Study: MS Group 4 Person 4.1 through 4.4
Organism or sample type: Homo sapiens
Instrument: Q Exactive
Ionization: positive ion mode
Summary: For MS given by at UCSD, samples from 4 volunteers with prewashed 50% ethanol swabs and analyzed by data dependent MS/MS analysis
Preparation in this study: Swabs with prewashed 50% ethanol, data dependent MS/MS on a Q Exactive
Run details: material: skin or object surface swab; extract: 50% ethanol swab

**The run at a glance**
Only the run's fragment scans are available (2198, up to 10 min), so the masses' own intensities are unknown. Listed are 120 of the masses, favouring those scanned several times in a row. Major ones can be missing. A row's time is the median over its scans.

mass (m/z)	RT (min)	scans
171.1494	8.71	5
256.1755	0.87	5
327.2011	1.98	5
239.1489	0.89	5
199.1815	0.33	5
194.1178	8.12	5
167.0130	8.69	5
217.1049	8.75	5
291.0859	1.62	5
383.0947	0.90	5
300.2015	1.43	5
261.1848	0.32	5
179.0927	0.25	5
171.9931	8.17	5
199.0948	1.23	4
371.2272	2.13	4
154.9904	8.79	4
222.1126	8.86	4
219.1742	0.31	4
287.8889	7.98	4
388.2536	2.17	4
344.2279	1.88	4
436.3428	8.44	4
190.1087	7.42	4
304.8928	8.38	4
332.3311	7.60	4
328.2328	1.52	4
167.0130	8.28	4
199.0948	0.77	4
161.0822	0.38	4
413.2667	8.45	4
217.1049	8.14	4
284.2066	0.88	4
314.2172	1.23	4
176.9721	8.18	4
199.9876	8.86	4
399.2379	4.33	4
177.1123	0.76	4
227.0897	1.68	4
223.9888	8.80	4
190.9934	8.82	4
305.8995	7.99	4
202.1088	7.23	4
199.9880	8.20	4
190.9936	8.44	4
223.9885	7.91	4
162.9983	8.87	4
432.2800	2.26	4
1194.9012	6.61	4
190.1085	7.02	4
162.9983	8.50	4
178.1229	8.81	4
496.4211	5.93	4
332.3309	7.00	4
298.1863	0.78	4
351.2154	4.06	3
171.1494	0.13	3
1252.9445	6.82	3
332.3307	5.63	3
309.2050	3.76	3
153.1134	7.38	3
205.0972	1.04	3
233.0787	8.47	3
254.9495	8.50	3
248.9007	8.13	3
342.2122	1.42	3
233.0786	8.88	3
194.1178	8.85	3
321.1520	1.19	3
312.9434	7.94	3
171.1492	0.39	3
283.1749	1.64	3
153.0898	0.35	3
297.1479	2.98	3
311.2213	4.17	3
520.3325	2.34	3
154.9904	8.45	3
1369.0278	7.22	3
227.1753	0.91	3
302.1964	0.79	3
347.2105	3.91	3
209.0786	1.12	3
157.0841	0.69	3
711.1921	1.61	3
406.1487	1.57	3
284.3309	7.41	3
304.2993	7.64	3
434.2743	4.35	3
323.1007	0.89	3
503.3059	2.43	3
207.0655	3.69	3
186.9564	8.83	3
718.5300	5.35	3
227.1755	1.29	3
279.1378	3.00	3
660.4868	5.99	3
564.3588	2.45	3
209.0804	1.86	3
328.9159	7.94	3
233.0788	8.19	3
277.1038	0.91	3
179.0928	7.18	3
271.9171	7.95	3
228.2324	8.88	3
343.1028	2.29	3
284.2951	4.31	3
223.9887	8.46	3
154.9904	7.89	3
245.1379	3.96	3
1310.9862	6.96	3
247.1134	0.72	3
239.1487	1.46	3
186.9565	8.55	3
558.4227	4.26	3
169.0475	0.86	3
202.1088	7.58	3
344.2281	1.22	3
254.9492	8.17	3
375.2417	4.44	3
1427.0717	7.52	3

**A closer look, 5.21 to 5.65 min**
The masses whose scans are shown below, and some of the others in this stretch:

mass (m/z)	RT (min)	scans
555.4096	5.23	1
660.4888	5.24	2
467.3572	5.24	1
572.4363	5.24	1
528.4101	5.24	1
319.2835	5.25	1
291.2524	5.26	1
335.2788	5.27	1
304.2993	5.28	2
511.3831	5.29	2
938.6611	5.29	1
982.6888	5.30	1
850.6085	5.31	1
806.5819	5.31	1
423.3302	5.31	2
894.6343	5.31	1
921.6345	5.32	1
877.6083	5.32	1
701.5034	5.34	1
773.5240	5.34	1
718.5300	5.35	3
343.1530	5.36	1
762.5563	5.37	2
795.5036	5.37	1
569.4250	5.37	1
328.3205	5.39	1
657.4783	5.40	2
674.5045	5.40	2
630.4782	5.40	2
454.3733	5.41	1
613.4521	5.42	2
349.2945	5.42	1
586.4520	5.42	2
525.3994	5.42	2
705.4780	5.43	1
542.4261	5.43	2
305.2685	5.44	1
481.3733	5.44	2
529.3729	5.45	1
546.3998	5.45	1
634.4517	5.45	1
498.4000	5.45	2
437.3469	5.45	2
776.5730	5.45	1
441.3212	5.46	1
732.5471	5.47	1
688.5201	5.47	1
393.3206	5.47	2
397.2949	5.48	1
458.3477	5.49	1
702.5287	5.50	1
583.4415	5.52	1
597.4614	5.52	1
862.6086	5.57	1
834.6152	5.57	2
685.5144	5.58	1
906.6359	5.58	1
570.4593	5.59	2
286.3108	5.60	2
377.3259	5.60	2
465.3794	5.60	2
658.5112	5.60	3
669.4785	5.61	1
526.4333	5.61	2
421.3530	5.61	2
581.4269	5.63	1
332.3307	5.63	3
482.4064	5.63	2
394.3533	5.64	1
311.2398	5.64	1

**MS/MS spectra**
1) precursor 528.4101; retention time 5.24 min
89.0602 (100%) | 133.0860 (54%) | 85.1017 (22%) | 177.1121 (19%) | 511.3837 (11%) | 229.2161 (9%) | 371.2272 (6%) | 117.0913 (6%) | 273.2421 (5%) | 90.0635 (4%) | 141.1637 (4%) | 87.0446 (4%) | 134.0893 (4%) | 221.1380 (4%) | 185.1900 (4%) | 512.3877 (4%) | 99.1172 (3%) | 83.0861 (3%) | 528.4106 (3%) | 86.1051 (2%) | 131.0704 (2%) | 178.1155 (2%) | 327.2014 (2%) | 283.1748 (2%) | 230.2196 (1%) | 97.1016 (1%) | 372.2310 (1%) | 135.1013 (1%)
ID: [M+NH4]+ of C26H54O9; a weak lead is CCCCCCCCCCOCCOCCOCCOCCOCCOCCOCCOCCO or something close to it. Likely class: Organooxygen compounds.
Peaks: 85.1017: C6H13+ | 87.0446: C4H7O2+ | 89.0602: C4H9O2+ | 117.0913: C6H13O2+ | 141.1637: C10H21+ | 229.2161: C14H29O2+ | 273.2421: C16H33O3+ | 371.2272: C16H35O9+ | 511.3837: C26H55O9+ (loss of NH3) | 528.4106: precursor

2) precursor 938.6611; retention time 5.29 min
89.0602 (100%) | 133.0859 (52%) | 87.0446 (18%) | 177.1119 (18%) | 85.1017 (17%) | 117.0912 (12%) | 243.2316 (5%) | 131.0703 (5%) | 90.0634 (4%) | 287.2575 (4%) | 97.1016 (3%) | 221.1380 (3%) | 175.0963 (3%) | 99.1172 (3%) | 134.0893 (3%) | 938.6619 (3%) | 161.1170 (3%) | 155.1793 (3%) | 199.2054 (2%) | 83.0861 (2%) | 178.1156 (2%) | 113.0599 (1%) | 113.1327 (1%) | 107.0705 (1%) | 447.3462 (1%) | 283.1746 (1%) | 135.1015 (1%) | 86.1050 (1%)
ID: [M+NH4]+ of C45H92O18; a weak lead is CCCCCCCCCCCOCCOCCOCCOCCOCCOCCOCCOCCOCCOCCOCCOCCOCCOCCOCCOCCOCCO or something close to it. Likely class: Organooxygen compounds.
Peaks: 85.1017: C6H13+ | 87.0446: C4H7O2+ | 89.0602: C4H9O2+ | 117.0912: C6H13O2+ | 131.0703: C6H11O3+ | 243.2316: C15H31O2+ | 938.6619: precursor

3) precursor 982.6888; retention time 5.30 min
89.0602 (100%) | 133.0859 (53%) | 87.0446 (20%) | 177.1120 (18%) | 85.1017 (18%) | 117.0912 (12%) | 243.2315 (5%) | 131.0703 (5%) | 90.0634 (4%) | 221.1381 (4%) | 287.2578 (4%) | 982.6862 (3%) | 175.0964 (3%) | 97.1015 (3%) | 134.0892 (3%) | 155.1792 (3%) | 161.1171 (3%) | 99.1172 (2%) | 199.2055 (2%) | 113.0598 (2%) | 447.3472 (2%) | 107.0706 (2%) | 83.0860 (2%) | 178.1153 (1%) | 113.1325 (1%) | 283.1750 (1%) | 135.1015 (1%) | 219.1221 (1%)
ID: Likely formula C47H96O19 ([M+NH4]+, ion C47H100NO19+).
Possible structures for C47H96O19 [M+NH4]+ (probability): CCCCCCCCCCCOCCOCCOCCOCCOCCOCCOCCOCCOCCOCCOCCOCCOCCOCCOCCOCCOCCOCCO 44% | other 56%
Peaks: 85.1017: C6H13+ | 87.0446: C4H7O2+ | 89.0602: C4H9O2+ | 117.0912: C6H13O2+ | 131.0703: C6H11O3+ | 243.2315: C15H31O2+ | 982.6862: precursor

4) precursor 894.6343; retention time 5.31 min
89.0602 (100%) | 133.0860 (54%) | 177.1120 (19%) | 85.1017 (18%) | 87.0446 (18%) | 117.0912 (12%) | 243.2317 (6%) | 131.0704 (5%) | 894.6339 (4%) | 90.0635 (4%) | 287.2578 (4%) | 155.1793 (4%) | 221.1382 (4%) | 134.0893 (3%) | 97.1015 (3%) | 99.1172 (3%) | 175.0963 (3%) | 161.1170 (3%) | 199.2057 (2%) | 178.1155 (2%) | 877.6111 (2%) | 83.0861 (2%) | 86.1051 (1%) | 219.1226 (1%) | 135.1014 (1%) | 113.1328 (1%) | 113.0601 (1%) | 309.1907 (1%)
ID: [M+NH4]+ of C43H88O17; probably CCCCCCCCCCCOCCOCCOCCOCCOCCOCCOCCOCCOCCOCCOCCOCCOCCOCCOCCOCCO or a near isomer. Likely class: Organooxygen compounds.
Peaks: 85.1017: C6H13+ | 87.0446: C4H7O2+ | 89.0602: C4H9O2+ | 117.0912: C6H13O2+ | 131.0704: C6H11O3+ | 243.2317: C15H31O2+ | 894.6339: precursor

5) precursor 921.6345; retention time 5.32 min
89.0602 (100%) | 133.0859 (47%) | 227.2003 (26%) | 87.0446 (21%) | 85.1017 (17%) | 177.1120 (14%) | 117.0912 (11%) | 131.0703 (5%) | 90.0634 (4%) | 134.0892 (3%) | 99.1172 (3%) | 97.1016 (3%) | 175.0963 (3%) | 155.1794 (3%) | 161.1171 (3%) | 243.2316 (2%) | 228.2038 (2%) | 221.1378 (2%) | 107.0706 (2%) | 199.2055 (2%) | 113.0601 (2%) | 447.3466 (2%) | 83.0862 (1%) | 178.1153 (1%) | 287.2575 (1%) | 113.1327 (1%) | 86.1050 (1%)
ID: Comes out with scan 2, and the two masses fit one molecule, C45H92O18, as [M+NH4]+ there and [M+H]+ here. The ion is then C45H93O18+.
Peaks: 85.1017: C6H13+ | 87.0446: C4H7O2+ | 89.0602: C4H9O2+ | 117.0912: C6H13O2+ | 131.0703: C6H11O3+ | 227.2003: C14H27O2+

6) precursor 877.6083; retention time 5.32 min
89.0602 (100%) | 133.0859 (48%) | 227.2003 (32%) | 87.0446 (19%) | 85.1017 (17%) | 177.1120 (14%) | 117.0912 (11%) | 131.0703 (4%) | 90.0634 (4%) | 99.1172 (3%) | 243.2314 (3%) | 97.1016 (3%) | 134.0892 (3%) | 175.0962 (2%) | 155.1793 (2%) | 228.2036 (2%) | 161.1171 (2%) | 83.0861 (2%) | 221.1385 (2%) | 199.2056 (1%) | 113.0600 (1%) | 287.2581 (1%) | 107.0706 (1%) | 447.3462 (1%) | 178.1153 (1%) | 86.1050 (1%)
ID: Appears at about the same time as scan 4, and the two masses fit one molecule, C43H88O17, as [M+NH4]+ there and [M+H]+ here. That would make the ion C43H89O17+.
Peaks: 85.1017: C6H13+ | 87.0446: C4H7O2+ | 89.0602: C4H9O2+ | 117.0912: C6H13O2+ | 131.0703: C6H11O3+ | 227.2003: C14H27O2+

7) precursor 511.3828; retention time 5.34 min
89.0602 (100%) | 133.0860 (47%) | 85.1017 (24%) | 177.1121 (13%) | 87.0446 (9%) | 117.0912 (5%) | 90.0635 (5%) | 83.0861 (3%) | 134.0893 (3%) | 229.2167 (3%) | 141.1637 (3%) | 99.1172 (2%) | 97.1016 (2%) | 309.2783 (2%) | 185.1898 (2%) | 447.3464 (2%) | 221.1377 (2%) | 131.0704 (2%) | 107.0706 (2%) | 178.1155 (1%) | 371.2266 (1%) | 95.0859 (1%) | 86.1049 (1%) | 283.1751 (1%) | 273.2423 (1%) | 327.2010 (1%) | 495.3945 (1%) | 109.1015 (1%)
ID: Appears at about the same time as scan 1, and the two masses fit one molecule, C26H54O9, as [M+NH4]+ there and [M+H]+ here. So this ion is probably C26H55O9+.
Possible structures for C26H54O9 [M+H]+ (probability): CCCCCCCCCCOCCOCCOCCOCCOCCOCCOCCOCCO 32% | CC(C)CCCCCCCOCCOCCOCCOCCOCCOCCOCCOCCO 3% | other 65%
Peaks: 85.1017: C6H13+ | 87.0446: C4H7O2+ | 89.0602: C4H9O2+ | 117.0912: C6H13O2+

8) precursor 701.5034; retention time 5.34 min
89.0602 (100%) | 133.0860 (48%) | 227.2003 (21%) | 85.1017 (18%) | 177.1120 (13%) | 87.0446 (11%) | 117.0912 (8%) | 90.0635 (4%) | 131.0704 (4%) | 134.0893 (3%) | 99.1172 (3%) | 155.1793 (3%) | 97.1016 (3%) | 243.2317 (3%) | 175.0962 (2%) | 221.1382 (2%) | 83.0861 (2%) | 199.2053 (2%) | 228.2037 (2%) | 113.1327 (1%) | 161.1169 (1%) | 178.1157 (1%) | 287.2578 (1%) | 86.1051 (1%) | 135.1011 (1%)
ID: Composition C35H73O13+; not identified further. Likely class: Organooxygen compounds.
Peaks: 85.1017: C6H13+ | 87.0446: C4H7O2+ | 89.0602: C4H9O2+ | 117.0912: C6H13O2+ | 227.2003: C14H27O2+

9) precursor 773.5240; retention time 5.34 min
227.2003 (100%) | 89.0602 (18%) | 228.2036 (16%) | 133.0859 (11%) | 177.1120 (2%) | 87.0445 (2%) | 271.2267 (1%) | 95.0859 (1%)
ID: [M+H]+ of C38H76O15; probably CCCCCCCCCCCC(=O)OCCOCCOCCOCCOCCOCCOCCOCCOCCOCCOCCOCCOCCO or a near isomer. Likely class: Fatty Acyls.
Peaks: 89.0602: C4H9O2+ | 227.2003: C14H27O2+

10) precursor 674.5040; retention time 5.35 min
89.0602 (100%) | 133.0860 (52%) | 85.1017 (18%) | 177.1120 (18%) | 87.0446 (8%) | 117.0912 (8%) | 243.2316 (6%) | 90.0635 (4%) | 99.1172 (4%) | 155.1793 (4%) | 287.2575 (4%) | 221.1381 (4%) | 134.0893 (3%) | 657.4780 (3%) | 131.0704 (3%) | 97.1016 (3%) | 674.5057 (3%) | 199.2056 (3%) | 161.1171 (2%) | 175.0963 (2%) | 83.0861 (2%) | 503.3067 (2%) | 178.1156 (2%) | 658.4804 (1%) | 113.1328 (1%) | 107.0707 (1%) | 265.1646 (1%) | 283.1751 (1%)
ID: Likely formula C33H68O12 ([M+NH4]+, ion C33H72NO12+). Likely class: Organooxygen compounds.
Possible structures for C33H68O12 [M+NH4]+ (probability): CCCCCCCCCCCOCCOCCOCCOCCOCCOCCOCCOCCOCCOCCOCCO 60% | other 40%
Peaks: 85.1017: C6H13+ | 87.0446: C4H7O2+ | 89.0602: C4H9O2+ | 117.0912: C6H13O2+ | 243.2316: C15H31O2+ | 674.5057: precursor

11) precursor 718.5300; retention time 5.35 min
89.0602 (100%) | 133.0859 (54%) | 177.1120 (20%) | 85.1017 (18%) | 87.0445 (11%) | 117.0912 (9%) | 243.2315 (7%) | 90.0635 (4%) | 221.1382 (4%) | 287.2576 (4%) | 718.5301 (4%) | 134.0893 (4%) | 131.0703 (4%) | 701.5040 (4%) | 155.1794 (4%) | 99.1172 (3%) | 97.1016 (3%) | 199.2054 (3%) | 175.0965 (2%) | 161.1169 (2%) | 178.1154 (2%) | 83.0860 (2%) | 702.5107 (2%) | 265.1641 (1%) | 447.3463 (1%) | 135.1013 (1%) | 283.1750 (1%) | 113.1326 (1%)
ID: [M+NH4]+ of C35H72O13; a weak lead is CCCCCCCCCCCOCCOCCOCCOCCOCCOCCOCCOCCOCCOCCOCCOCCO or something close to it. Likely class: Organooxygen compounds.
Possible structures for C35H72O13 [M+NH4]+ (probability): CCCCCCCCCCCOCCOCCOCCOCCOCCOCCOCCOCCOCCOCCOCCOCCO 48% | other 52%
Peaks: 85.1017: C6H13+ | 87.0445: C4H7O2+ | 89.0602: C4H9O2+ | 117.0912: C6H13O2+ | 221.1382: C10H21O5+ | 243.2315: C15H31O2+ | 287.2576: C17H35O3+ | 718.5301: precursor

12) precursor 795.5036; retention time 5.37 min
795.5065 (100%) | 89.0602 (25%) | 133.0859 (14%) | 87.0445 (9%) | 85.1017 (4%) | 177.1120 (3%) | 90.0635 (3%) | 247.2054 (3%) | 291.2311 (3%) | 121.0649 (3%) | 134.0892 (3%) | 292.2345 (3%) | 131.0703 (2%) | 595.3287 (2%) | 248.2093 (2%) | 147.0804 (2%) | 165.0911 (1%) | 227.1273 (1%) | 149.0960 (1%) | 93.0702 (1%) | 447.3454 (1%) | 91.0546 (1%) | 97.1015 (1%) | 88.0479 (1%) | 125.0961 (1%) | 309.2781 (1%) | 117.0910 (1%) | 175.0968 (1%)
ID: Comes out with scan 9, and together they fit one molecule, C38H76O15, as [M+H]+ there and [M+Na]+ here. [M+Na]+ of C38H76O15; a weak lead is CCCCCCCCCCCC(=O)OCCOCCOCCOCCOCCOCCOCCOCCOCCOCCOCCOCCOCCO or something close to it. This ion alone may not settle the call.
Peaks: 85.1017: C6H13+ | 87.0445: C4H7O2+ | 89.0602: C4H9O2+ | 91.0546: C7H7+ | 93.0702: C7H9+ | 97.1015: C7H13+ | 117.0910: C6H13O2+ | 121.0649: C8H9O+ | 125.0961: C8H13O+ | 131.0703: C6H11O3+ | 147.0804: C10H11O+ | 149.0960: C10H13O+ | 165.0911: C10H13O2+ | 175.0968: C8H15O4+ | 227.1273: C12H19O4+ | 247.2054: C17H27O+ | 595.3287: C26H52NaO13+ | 795.5065: precursor

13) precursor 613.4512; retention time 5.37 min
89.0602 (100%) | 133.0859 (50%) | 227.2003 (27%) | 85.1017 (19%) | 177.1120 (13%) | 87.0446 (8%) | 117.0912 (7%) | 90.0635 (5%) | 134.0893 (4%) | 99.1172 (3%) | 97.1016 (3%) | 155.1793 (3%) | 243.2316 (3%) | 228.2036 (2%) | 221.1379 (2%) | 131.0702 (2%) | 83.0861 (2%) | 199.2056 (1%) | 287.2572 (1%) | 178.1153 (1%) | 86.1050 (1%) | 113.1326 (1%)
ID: [M+H]+ of C31H64O11; a weak lead is CCCCCCCCCCCOCCOCCOCCOCCOCCOCCOCCOCCOCCOCCO or something close to it.
Peaks: 85.1017: C6H13+ | 87.0446: C4H7O2+ | 89.0602: C4H9O2+ | 117.0912: C6H13O2+ | 227.2003: C14H27O2+

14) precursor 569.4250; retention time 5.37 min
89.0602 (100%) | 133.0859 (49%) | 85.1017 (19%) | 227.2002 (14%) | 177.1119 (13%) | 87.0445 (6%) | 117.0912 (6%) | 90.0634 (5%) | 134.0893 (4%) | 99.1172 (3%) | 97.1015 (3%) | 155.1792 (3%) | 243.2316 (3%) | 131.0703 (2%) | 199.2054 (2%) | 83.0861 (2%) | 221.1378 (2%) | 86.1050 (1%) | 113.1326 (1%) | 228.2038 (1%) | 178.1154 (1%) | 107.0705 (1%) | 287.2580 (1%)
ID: [M+H]+ of C29H60O10; a weak lead is CCCCCCCCCCCOCCOCCOCCOCCOCCOCCOCCOCCOCCO or something close to it. Likely class: Organooxygen compounds.
Peaks: 85.1017: C6H13+ | 87.0445: C4H7O2+ | 89.0602: C4H9O2+ | 117.0912: C6H13O2+ | 227.2002: C14H27O2+

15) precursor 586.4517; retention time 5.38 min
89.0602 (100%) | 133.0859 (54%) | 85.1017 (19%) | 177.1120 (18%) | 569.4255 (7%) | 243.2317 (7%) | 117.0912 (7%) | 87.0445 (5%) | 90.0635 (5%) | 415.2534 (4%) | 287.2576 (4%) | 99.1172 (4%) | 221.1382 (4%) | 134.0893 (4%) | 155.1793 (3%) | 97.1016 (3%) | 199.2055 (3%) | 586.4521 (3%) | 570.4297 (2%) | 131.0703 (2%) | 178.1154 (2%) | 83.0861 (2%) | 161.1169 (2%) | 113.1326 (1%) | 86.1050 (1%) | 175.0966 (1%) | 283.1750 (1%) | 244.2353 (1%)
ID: Appears at about the same time as scan 14, and together they fit one molecule, C29H60O10, as [M+H]+ there and [M+NH4]+ here. [M+NH4]+ of C29H60O10; probably CCCCCCCCCCCOCCOCCOCCOCCOCCOCCOCCOCCOCCO or a near isomer. Likely class: Organooxygen compounds.
Peaks: 85.1017: C6H13+ | 87.0445: C4H7O2+ | 89.0602: C4H9O2+ | 117.0912: C6H13O2+ | 243.2317: C15H31O2+ | 415.2534: C18H39O10+ | 569.4255: C29H61O10+ (loss of NH3) | 586.4521: precursor

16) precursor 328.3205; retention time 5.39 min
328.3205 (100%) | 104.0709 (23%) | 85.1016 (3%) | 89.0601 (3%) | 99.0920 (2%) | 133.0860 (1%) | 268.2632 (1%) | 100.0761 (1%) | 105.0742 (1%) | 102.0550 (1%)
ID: Composition C20H42NO2+; not identified further.
Possible structures for C20H41NO2 [M+H]+ (probability): carboxymethyl-hexadecyl-dimethylazanium, CCCCCCCCCCCCCCCC[N+](C)(C)CC(=O)[O-] 43% | other 57%
Peaks: 85.1016: C6H13+ | 100.0761: C5H10NO+ | 104.0709: C4H10NO2+ | 268.2632: C17H34NO+ (loss of C3H8O) | 328.3205: precursor

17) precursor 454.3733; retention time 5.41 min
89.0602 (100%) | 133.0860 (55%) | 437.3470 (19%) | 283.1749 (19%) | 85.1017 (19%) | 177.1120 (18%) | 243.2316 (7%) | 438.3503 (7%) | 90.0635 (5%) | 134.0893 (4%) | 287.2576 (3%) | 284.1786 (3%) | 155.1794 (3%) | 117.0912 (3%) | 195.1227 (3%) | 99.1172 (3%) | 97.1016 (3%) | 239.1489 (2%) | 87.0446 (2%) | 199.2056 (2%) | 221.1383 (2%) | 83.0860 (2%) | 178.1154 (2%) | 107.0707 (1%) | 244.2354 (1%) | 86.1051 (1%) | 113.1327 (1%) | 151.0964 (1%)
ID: [M+NH4]+ of C23H48O7; a weak lead is CCCCCCCCCCCOCCOCCOCCOCCOCCOCCO or something close to it. Likely class: Organooxygen compounds.
Peaks: 85.1017: C6H13+ | 89.0602: C4H9O2+ | 243.2316: C15H31O2+ | 283.1749: C12H27O7+ | 437.3470: C23H49O7+ (loss of NH3)

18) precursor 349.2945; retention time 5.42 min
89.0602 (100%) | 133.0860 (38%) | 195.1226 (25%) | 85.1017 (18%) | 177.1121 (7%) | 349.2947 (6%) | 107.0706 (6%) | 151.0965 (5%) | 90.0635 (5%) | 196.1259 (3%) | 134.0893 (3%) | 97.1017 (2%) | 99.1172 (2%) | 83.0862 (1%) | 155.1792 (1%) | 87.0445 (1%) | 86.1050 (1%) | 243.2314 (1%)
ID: Likely formula C19H40O5 ([M+H]+, ion C19H41O5+). Likely class: Organooxygen compounds.
Possible structures for C19H40O5 [M+H]+ (probability): 2-[2-[2-(2-undecoxyethoxy)ethoxy]ethoxy]ethanol, CCCCCCCCCCCOCCOCCOCCOCCO 43% | 2-[2-[2-[2-(3-methyldecoxy)ethoxy]ethoxy]ethoxy]ethanol, CCCCCCCC(C)CCOCCOCCOCCOCCO 6% | 2-[2-[2-[2-(2-methyldecoxy)ethoxy]ethoxy]ethoxy]ethanol, CCCCCCCCC(C)COCCOCCOCCOCCO 5% | 2-[2-[2-[2-(9-methyldecoxy)ethoxy]ethoxy]ethoxy]ethanol, CC(C)CCCCCCCCOCCOCCOCCOCCO 4% | 2-[2-[2-[2-(4-methyldecoxy)ethoxy]ethoxy]ethoxy]ethanol, CCCCCCC(C)CCCOCCOCCOCCOCCO 3% | other 39%
Peaks: 85.1017: C6H13+ | 107.0706: C4H11O3+ | 151.0965: C6H15O4+ | 195.1226: C8H19O5+ | 349.2947: precursor

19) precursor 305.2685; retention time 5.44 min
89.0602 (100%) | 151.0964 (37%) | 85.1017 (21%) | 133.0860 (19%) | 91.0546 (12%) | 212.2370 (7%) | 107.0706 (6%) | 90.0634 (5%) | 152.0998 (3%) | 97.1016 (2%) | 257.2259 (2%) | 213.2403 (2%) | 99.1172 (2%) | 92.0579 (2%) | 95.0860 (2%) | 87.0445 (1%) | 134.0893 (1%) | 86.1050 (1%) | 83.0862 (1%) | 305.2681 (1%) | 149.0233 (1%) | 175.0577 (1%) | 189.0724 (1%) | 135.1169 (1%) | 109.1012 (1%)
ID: [M+H]+ of C17H36O4; a weak lead is 2-[2-(2-undecoxyethoxy)ethoxy]ethanol, CCCCCCCCCCCOCCOCCOCCO or something close to it. Likely class: Organooxygen compounds.
Peaks: 85.1017: C6H13+ | 91.0546: C7H7+ | 107.0706: C4H11O3+ | 151.0964: C6H15O4+ | 305.2681: precursor

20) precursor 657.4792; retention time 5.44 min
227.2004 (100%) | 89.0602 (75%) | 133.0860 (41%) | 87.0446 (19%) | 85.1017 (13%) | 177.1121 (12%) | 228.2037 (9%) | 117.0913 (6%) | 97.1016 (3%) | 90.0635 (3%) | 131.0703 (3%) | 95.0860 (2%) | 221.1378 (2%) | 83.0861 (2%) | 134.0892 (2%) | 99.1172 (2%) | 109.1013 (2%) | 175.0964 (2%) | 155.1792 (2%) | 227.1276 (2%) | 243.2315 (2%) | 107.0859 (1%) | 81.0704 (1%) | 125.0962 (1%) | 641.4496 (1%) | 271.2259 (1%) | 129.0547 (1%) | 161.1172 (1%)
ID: Elutes with scan 10, and together they fit one molecule, C33H68O12, as [M+NH4]+ there and [M+H]+ here. That would make the ion C33H69O12+.
Peaks: 85.1017: C6H13+ | 87.0446: C4H7O2+ | 89.0602: C4H9O2+ | 117.0913: C6H13O2+ | 227.2004: C14H27O2+

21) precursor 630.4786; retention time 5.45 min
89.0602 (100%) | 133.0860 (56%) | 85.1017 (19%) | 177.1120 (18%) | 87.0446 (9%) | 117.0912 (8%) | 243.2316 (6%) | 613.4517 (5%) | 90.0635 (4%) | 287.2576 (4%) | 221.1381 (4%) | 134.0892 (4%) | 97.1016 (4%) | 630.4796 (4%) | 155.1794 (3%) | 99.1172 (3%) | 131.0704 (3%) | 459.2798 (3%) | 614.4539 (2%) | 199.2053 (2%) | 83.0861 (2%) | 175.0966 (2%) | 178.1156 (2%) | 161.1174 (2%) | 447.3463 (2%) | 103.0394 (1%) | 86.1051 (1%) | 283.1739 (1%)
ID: Appears at about the same time as scan 13, and together they fit one molecule, C31H64O11, as [M+H]+ there and [M+NH4]+ here. The ion is then C31H68NO11+.
Peaks: 83.0861: C6H11+ | 85.1017: C6H13+ | 87.0446: C4H7O2+ | 89.0602: C4H9O2+ | 97.1016: C7H13+ | 99.1172: C7H15+ | 117.0912: C6H13O2+ | 131.0704: C6H11O3+ | 161.1174: C8H17O3+ | 175.0966: C8H15O4+ | 199.2053: C13H27O+ | 221.1381: C10H21O5+ | 243.2316: C15H31O2+ | 283.1739: C12H27O7+ | 287.2576: C17H35O3+ | 613.4517: C31H65O11+ (loss of NH3) | 630.4796: precursor

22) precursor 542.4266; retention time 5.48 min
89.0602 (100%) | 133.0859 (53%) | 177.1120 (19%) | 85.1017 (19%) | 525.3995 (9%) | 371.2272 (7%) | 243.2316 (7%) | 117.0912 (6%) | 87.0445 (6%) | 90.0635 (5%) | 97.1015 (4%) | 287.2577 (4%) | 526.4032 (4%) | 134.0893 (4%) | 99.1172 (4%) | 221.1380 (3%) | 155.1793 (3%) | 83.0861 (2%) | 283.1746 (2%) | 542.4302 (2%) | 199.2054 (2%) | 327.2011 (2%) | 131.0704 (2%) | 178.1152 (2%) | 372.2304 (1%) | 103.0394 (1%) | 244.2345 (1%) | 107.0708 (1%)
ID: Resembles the [M+NH4]+ spectrum of Polidocanol (CCCCCCCCCCCCOCCOCCOCCOCCOCCOCCOCCOCCOCCO, m/z 600.4681); the precursor differs by -C3H6O. Ion C27H60NO9+, neutral C27H56O9. The scaffold is a hypothesis.
Peaks: 83.0861: C6H11+ | 85.1017: C6H13+ | 87.0445: C4H7O2+ | 89.0602: C4H9O2+ | 97.1015: C7H13+ | 99.1172: C7H15+ | 107.0708: C4H11O3+ | 117.0912: C6H13O2+ | 131.0704: C6H11O3+ | 155.1793: C11H23+ | 199.2054: C13H27O+ | 221.1380: C10H21O5+ | 243.2316: C15H31O2+ | 283.1746: C12H27O7+ | 327.2011: C14H31O8+ | 371.2272: C16H35O9+ | 525.3995: C27H57O9+ (loss of NH3) | 542.4302: precursor

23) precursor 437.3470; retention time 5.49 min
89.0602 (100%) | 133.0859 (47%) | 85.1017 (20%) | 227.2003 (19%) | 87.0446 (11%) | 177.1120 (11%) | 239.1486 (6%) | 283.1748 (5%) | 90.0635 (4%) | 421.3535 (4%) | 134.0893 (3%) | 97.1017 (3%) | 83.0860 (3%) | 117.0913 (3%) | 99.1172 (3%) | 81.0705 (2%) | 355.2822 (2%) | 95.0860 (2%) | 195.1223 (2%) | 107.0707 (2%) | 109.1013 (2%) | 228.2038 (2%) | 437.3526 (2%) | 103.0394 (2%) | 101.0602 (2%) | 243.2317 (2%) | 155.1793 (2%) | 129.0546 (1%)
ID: Comes out with scan 17, and the two masses fit one molecule, C23H48O7, as [M+NH4]+ there and [M+H]+ here. [M+H]+ of C23H48O7; a weak lead is CCCCCCCCCCCOCCOCCOCCOCCOCCOCCO or something close to it. Likely class: Organooxygen compounds.
Peaks: 85.1017: C6H13+ | 87.0446: C4H7O2+ | 89.0602: C4H9O2+ | 227.2003: C14H27O2+ | 239.1486: C10H23O6+ | 283.1748: C12H27O7+ | 437.3526: precursor

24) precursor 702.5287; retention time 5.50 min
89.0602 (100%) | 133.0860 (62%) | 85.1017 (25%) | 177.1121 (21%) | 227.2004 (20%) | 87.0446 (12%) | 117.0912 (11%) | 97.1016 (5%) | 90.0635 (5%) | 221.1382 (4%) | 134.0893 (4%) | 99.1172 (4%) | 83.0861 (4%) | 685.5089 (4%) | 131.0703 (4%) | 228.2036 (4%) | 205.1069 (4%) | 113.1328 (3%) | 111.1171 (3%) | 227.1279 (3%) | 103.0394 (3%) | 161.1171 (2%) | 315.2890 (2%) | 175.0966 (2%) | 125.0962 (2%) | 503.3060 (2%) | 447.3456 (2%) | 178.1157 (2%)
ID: Fragments with one fitting formula: 89.0602 C4H9O2+, 87.0446 C4H7O2+, 85.1017 C6H13+. Often a marker: 89.0602 (polyethylene glycol unit); isomers are possible.

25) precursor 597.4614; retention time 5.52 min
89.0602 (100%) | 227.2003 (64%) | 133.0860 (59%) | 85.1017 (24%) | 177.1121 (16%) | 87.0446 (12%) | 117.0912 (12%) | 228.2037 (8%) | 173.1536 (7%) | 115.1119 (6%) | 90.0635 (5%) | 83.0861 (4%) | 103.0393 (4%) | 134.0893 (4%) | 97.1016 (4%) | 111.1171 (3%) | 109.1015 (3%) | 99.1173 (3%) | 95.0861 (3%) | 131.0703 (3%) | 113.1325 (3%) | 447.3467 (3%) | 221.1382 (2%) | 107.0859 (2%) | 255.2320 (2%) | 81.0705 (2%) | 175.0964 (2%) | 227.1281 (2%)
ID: Fragments with one fitting formula: 89.0602 C4H9O2+, 87.0446 C4H7O2+, 85.1017 C6H13+. Often a marker: 89.0602 (polyethylene glycol unit); isomers are possible.

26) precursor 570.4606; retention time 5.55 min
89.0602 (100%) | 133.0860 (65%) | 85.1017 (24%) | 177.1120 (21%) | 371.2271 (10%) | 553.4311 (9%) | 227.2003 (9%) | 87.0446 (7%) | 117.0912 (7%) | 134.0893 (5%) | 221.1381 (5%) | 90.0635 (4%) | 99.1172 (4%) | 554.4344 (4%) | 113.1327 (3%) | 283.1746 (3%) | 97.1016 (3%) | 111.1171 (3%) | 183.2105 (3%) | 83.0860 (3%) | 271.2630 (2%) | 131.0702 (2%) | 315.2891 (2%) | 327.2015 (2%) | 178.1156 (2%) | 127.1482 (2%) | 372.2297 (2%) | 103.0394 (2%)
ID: Likely formula C29H60O9 ([M+NH4]+, ion C29H64NO9+). Likely class: Organooxygen compounds.
Peaks: 85.1017: C6H13+ | 87.0446: C4H7O2+ | 89.0602: C4H9O2+ | 99.1172: C7H15+ | 117.0912: C6H13O2+ | 221.1381: C10H21O5+ | 227.2003: C14H27O2+ | 371.2271: C16H35O9+ | 553.4311: C29H61O9+ (loss of NH3)

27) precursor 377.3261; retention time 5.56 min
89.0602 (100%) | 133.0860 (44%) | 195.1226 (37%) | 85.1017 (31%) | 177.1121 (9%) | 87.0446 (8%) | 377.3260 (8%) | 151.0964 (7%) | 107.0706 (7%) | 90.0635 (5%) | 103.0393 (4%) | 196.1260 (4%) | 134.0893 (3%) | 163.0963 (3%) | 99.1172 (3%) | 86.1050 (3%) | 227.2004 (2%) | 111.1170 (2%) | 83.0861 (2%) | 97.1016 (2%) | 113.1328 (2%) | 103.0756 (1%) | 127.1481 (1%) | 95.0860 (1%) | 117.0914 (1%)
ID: Likely formula C21H44O5 ([M+H]+, ion C21H45O5+). Likely class: Organooxygen compounds.
Possible structures for C21H44O5 [M+H]+ (probability): 2-[2-[2-(2-tridecoxyethoxy)ethoxy]ethoxy]ethanol, CCCCCCCCCCCCCOCCOCCOCCOCCO 43% | 2-[2-[2-[2-(11-methyldodecoxy)ethoxy]ethoxy]ethoxy]ethanol, CC(C)CCCCCCCCCCOCCOCCOCCOCCO 5% | other 52%
Peaks: 85.1017: C6H13+ | 87.0446: C4H7O2+ | 103.0393: C4H7O3+ | 107.0706: C4H11O3+ | 151.0964: C6H15O4+ | 195.1226: C8H19O5+ | 377.3260: precursor

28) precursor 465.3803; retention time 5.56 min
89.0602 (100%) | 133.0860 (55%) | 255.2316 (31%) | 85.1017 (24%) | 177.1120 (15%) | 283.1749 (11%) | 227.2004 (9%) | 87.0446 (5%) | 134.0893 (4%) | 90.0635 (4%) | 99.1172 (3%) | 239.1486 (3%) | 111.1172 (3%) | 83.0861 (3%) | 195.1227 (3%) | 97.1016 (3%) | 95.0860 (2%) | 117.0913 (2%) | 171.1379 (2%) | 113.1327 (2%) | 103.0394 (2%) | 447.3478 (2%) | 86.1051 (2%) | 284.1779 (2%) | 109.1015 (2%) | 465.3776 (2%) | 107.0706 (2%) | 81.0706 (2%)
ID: Likely formula C25H52O7 ([M+H]+, ion C25H53O7+). Likely class: Organooxygen compounds.
Peaks: 85.1017: C6H13+ | 87.0446: C4H7O2+ | 227.2004: C14H27O2+ | 255.2316: C16H31O2+ | 283.1749: C12H27O7+ | 465.3776: precursor

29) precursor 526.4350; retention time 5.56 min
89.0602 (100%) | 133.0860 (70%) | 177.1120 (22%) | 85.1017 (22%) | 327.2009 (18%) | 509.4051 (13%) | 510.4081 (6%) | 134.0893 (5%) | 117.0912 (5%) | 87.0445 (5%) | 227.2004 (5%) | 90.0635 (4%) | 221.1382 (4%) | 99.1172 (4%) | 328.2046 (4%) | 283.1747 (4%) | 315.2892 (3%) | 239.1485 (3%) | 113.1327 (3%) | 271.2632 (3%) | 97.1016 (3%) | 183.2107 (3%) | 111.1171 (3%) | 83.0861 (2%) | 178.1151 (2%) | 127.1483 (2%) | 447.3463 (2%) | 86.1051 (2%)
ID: Likely formula C27H56O8 ([M+NH4]+, ion C27H60NO8+). Likely class: Organooxygen compounds.
Possible structures for C27H56O8 [M+NH4]+ (probability): CCCCCCCCCCCCCOCCOCCOCCOCCOCCOCCOCCO 19% | CCCCCCCCCCCC(C)OCCOCCOCCOCCOCCOCCOCCO (in silico) 10% | other 71%
Peaks: 85.1017: C6H13+ | 87.0445: C4H7O2+ | 117.0912: C6H13O2+ | 227.2004: C14H27O2+ | 327.2009: C14H31O8+ | 509.4051: C27H57O8+ (loss of NH3)

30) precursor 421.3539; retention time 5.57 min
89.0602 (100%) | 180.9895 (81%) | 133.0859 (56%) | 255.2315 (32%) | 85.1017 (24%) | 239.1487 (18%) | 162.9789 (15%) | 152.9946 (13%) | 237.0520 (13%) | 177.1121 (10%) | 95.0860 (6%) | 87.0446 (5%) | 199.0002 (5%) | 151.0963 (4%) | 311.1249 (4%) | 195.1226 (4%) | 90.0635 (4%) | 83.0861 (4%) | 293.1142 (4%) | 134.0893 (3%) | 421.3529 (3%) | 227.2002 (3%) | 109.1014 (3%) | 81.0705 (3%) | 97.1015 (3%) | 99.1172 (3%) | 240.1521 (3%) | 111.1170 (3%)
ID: Likely formula C23H48O6 ([M+H]+, ion C23H49O6+). Likely class: Organooxygen compounds.
Peaks: 85.1017: C6H13+ | 87.0446: C4H7O2+ | 95.0860: C7H11+ | 151.0963: C6H15O4+ | 239.1487: C10H23O6+ | 421.3529: precursor

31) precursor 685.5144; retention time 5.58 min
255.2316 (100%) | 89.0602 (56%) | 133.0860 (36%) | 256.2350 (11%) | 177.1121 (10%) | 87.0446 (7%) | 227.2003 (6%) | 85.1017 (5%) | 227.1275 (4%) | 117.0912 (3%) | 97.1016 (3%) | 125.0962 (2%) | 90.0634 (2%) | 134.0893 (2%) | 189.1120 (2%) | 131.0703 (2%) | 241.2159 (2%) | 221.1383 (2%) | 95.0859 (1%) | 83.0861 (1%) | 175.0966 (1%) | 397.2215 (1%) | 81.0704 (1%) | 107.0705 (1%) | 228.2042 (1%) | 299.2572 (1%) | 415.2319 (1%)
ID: Fragments with one fitting formula: 89.0602 C4H9O2+, 87.0446 C4H7O2+. Often a marker: 89.0602 (polyethylene glycol unit); isomers are possible.

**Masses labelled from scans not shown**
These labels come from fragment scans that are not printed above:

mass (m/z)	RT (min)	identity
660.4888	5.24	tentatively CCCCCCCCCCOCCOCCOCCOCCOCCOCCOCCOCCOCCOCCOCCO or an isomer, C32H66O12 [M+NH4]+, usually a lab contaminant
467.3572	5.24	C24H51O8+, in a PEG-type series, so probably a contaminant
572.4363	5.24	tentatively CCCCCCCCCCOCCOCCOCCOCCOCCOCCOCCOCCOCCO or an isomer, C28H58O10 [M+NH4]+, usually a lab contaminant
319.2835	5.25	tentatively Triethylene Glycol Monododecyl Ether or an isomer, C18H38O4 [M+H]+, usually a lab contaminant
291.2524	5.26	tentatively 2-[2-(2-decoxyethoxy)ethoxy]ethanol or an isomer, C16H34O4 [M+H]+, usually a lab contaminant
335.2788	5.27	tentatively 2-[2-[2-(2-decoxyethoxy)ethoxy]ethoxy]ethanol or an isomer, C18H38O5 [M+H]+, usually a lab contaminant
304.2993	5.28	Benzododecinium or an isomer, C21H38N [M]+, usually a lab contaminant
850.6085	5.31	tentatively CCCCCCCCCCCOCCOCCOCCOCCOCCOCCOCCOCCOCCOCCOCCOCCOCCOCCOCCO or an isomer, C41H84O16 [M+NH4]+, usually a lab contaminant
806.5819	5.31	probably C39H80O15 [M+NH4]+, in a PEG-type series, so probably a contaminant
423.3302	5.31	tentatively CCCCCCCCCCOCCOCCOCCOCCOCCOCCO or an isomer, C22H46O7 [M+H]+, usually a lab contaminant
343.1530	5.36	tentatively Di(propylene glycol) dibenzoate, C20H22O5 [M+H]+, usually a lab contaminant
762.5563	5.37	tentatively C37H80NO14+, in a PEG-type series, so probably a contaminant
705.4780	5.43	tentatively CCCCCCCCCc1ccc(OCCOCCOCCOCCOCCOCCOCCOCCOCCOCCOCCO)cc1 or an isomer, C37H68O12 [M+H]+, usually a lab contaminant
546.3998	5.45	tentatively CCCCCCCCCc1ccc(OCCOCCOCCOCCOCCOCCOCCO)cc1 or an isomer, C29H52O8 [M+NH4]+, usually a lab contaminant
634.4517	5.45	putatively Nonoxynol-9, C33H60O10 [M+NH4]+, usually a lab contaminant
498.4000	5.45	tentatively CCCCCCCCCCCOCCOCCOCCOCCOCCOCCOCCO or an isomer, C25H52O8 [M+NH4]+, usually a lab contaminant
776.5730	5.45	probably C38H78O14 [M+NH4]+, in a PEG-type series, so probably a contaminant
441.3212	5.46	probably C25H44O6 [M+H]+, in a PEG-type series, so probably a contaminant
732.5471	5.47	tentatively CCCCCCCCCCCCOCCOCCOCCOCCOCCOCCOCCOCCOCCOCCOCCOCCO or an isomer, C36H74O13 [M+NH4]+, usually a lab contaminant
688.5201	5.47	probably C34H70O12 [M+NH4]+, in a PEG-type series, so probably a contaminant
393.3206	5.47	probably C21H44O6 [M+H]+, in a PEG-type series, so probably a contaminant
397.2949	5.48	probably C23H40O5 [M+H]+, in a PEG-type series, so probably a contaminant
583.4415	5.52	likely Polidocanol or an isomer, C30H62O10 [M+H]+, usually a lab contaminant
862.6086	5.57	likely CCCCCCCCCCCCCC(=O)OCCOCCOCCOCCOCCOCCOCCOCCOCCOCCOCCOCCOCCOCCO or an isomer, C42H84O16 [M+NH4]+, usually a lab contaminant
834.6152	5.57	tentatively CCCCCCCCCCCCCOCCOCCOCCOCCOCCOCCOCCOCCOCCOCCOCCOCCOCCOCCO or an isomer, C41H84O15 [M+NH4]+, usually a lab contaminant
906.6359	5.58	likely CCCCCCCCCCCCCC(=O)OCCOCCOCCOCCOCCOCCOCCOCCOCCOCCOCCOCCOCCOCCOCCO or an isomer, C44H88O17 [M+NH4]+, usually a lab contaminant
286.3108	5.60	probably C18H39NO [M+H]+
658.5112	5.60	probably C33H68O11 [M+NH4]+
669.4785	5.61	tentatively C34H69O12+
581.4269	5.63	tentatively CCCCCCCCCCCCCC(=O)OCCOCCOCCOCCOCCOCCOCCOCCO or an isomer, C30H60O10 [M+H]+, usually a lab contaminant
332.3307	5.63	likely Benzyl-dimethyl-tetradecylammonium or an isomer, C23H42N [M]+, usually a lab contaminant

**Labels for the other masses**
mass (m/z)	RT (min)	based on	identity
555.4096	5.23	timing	probably [M+H]+ of the molecule that gives 572.4363 (tentatively CCCCCCCCCCOCCOCCOCCOCCOCCOCCOCCOCCOCCO or an isomer), usually a lab contaminant
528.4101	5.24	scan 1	tentatively CCCCCCCCCCOCCOCCOCCOCCOCCOCCOCCOCCO or an isomer, C26H54O9 [M+NH4]+, usually a lab contaminant
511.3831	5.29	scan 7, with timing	probably [M+H]+ of the molecule that gives 528.4101 (tentatively CCCCCCCCCCOCCOCCOCCOCCOCCOCCOCCOCCO or an isomer), usually a lab contaminant
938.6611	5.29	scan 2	tentatively CCCCCCCCCCCOCCOCCOCCOCCOCCOCCOCCOCCOCCOCCOCCOCCOCCOCCOCCOCCOCCO or an isomer, C45H92O18 [M+NH4]+, usually a lab contaminant
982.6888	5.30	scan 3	probably C47H96O19 [M+NH4]+, in a PEG-type series, so probably a contaminant
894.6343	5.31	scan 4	likely CCCCCCCCCCCOCCOCCOCCOCCOCCOCCOCCOCCOCCOCCOCCOCCOCCOCCOCCOCCO or an isomer, C43H88O17 [M+NH4]+, usually a lab contaminant
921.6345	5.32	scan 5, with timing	probably [M+H]+ of the molecule that gives 938.6611 (C45H92O18), usually a lab contaminant
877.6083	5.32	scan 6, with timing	probably [M+H]+ of the molecule that gives 894.6343 (C43H88O17), usually a lab contaminant
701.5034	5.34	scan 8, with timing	probably [M+H]+ of the molecule that gives 718.5300 (C35H72O13), usually a lab contaminant
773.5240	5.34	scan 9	likely CCCCCCCCCCCC(=O)OCCOCCOCCOCCOCCOCCOCCOCCOCCOCCOCCOCCOCCO or an isomer, C38H76O15 [M+H]+, usually a lab contaminant
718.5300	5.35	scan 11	tentatively CCCCCCCCCCCOCCOCCOCCOCCOCCOCCOCCOCCOCCOCCOCCOCCO or an isomer, C35H72O13 [M+NH4]+, usually a lab contaminant
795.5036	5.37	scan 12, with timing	probably [M+Na]+ of the molecule that gives 773.5240 (C38H76O15), usually a lab contaminant
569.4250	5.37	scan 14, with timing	probably [M+H]+ of the molecule that gives 586.4520 (likely CCCCCCCCCCCOCCOCCOCCOCCOCCOCCOCCOCCOCCO or an isomer), usually a lab contaminant
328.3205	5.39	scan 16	C20H42NO2+
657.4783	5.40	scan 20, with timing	probably [M+H]+ of the molecule that gives 674.5045 (C33H68O12), in a PEG-type series, so probably a contaminant
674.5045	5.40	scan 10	probably C33H68O12 [M+NH4]+, in a PEG-type series, so probably a contaminant
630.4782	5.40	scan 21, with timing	probably [M+NH4]+ of the molecule that gives 613.4521 (tentatively CCCCCCCCCCCOCCOCCOCCOCCOCCOCCOCCOCCOCCOCCO or an isomer), usually a lab contaminant
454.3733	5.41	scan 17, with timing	probably [M+NH4]+ of the molecule that gives 437.3469 (tentatively CCCCCCCCCCCOCCOCCOCCOCCOCCOCCO or an isomer), usually a lab contaminant
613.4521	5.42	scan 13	tentatively CCCCCCCCCCCOCCOCCOCCOCCOCCOCCOCCOCCOCCOCCO or an isomer, C31H64O11 [M+H]+, usually a lab contaminant
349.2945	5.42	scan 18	probably C19H40O5 [M+H]+, in a PEG-type series, so probably a contaminant
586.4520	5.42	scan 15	likely CCCCCCCCCCCOCCOCCOCCOCCOCCOCCOCCOCCOCCO or an isomer, C29H60O10 [M+NH4]+, usually a lab contaminant
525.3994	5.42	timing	probably [M+H]+ of the molecule that gives 542.4261 (C27H56O9), in a PEG-type series, so probably a contaminant
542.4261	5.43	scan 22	probably C27H56O9 [M+NH4]+, in a PEG-type series, so probably a contaminant
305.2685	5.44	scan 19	tentatively 2-[2-(2-undecoxyethoxy)ethoxy]ethanol or an isomer, C17H36O4 [M+H]+, usually a lab contaminant
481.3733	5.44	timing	probably [M+H]+ of the molecule that gives 498.4000 (tentatively CCCCCCCCCCCOCCOCCOCCOCCOCCOCCOCCO or an isomer), usually a lab contaminant
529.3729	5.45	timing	probably [M+H]+ of the molecule that gives 546.3998 (tentatively CCCCCCCCCc1ccc(OCCOCCOCCOCCOCCOCCOCCO)cc1 or an isomer), usually a lab contaminant
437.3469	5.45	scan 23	tentatively CCCCCCCCCCCOCCOCCOCCOCCOCCOCCO or an isomer, C23H48O7 [M+H]+, usually a lab contaminant
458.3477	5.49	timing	probably [M+NH4]+ of the molecule that gives 441.3212 (C25H44O6), in a PEG-type series, so probably a contaminant
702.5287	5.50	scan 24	no label
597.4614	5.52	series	probably an ethoxylated polymer, in a series 44.026 Da apart in neutral mass
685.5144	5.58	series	probably an ethoxylated polymer, in a series 44.026 Da apart in neutral mass
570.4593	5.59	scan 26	probably C29H60O9 [M+NH4]+, in a PEG-type series, so probably a contaminant
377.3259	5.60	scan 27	probably C21H44O5 [M+H]+, in a PEG-type series, so probably a contaminant
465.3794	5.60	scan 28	probably C25H52O7 [M+H]+, in a PEG-type series, so probably a contaminant
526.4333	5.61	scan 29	probably C27H56O8 [M+NH4]+, in a PEG-type series, so probably a contaminant
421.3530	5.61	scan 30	probably C23H48O6 [M+H]+, in a PEG-type series, so probably a contaminant
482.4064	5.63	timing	probably [M+NH4]+ of the molecule that gives 465.3794 (C25H52O7), in a PEG-type series, so probably a contaminant
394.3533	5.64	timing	probably [M+NH4]+ of the molecule that gives 377.3259 (C21H44O5), in a PEG-type series, so probably a contaminant
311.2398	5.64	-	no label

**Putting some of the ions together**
- At 5.24 min, 2 masses probably come from one molecule, tentatively CCCCCCCCCCOCCOCCOCCOCCOCCOCCOCCOCCOCCO or an isomer (C28H58O10), usually a lab contaminant: 572.4363 [M+NH4]+ and 555.4096 [M+H]+.
- At 5.24 min, 2 masses probably come from one molecule, tentatively CCCCCCCCCCOCCOCCOCCOCCOCCOCCOCCOCCO or an isomer (C26H54O9), usually a lab contaminant: 528.4101 [M+NH4]+ and 511.3831 [M+H]+.
- At 5.29 min, 2 masses probably come from one molecule, tentatively CCCCCCCCCCCOCCOCCOCCOCCOCCOCCOCCOCCOCCOCCOCCOCCOCCOCCOCCOCCOCCO or an isomer (C45H92O18), usually a lab contaminant: 938.6611 [M+NH4]+ and 921.6345 [M+H]+.
- At 5.31 min, 2 masses probably come from one molecule, likely CCCCCCCCCCCOCCOCCOCCOCCOCCOCCOCCOCCOCCOCCOCCOCCOCCOCCOCCOCCO or an isomer (C43H88O17), usually a lab contaminant: 894.6343 [M+NH4]+ and 877.6083 [M+H]+.
- At 5.34 min, 2 masses probably come from one molecule, likely CCCCCCCCCCCC(=O)OCCOCCOCCOCCOCCOCCOCCOCCOCCOCCOCCOCCOCCO or an isomer (C38H76O15), usually a lab contaminant: 773.5240 [M+H]+ and 795.5036 [M+Na]+.
- At 5.35 min, 2 masses probably come from one molecule, tentatively CCCCCCCCCCCOCCOCCOCCOCCOCCOCCOCCOCCOCCOCCOCCOCCO or an isomer (C35H72O13), usually a lab contaminant: 718.5300 [M+NH4]+ and 701.5034 [M+H]+.
- At 5.40 min, 2 masses probably come from one molecule, C33H68O12, in a PEG-type series, so probably a contaminant: 674.5045 [M+NH4]+ and 657.4783 [M+H]+.
- At 5.42 min, 2 masses probably come from one molecule, tentatively CCCCCCCCCCCOCCOCCOCCOCCOCCOCCOCCOCCOCCOCCO or an isomer (C31H64O11), usually a lab contaminant: 613.4521 [M+H]+ and 630.4782 [M+NH4]+.
- At 5.42 min, 2 masses probably come from one molecule, likely CCCCCCCCCCCOCCOCCOCCOCCOCCOCCOCCOCCOCCO or an isomer (C29H60O10), usually a lab contaminant: 586.4520 [M+NH4]+ and 569.4250 [M+H]+.
- At 5.43 min, 2 masses probably come from one molecule, C27H56O9, in a PEG-type series, so probably a contaminant: 542.4261 [M+NH4]+ and 525.3994 [M+H]+.
- At 5.45 min, 2 masses probably come from one molecule, tentatively CCCCCCCCCc1ccc(OCCOCCOCCOCCOCCOCCOCCO)cc1 or an isomer (C29H52O8), usually a lab contaminant: 546.3998 [M+NH4]+ and 529.3729 [M+H]+.
- At 5.45 min, 2 masses probably come from one molecule, tentatively CCCCCCCCCCCOCCOCCOCCOCCOCCOCCOCCO or an isomer (C25H52O8), usually a lab contaminant: 498.4000 [M+NH4]+ and 481.3733 [M+H]+.
- At 5.45 min, 2 masses probably come from one molecule, tentatively CCCCCCCCCCCOCCOCCOCCOCCOCCOCCO or an isomer (C23H48O7), usually a lab contaminant: 437.3469 [M+H]+ and 454.3733 [M+NH4]+.
- At 5.46 min, 2 masses probably come from one molecule, C25H44O6, in a PEG-type series, so probably a contaminant: 441.3212 [M+H]+ and 458.3477 [M+NH4]+.
- At 5.60 min, 2 masses probably come from one molecule, C21H44O5, in a PEG-type series, so probably a contaminant: 377.3259 [M+H]+ and 394.3533 [M+NH4]+.
- At 5.60 min, 2 masses probably come from one molecule, C25H52O7, in a PEG-type series, so probably a contaminant: 465.3794 [M+H]+ and 482.4064 [M+NH4]+.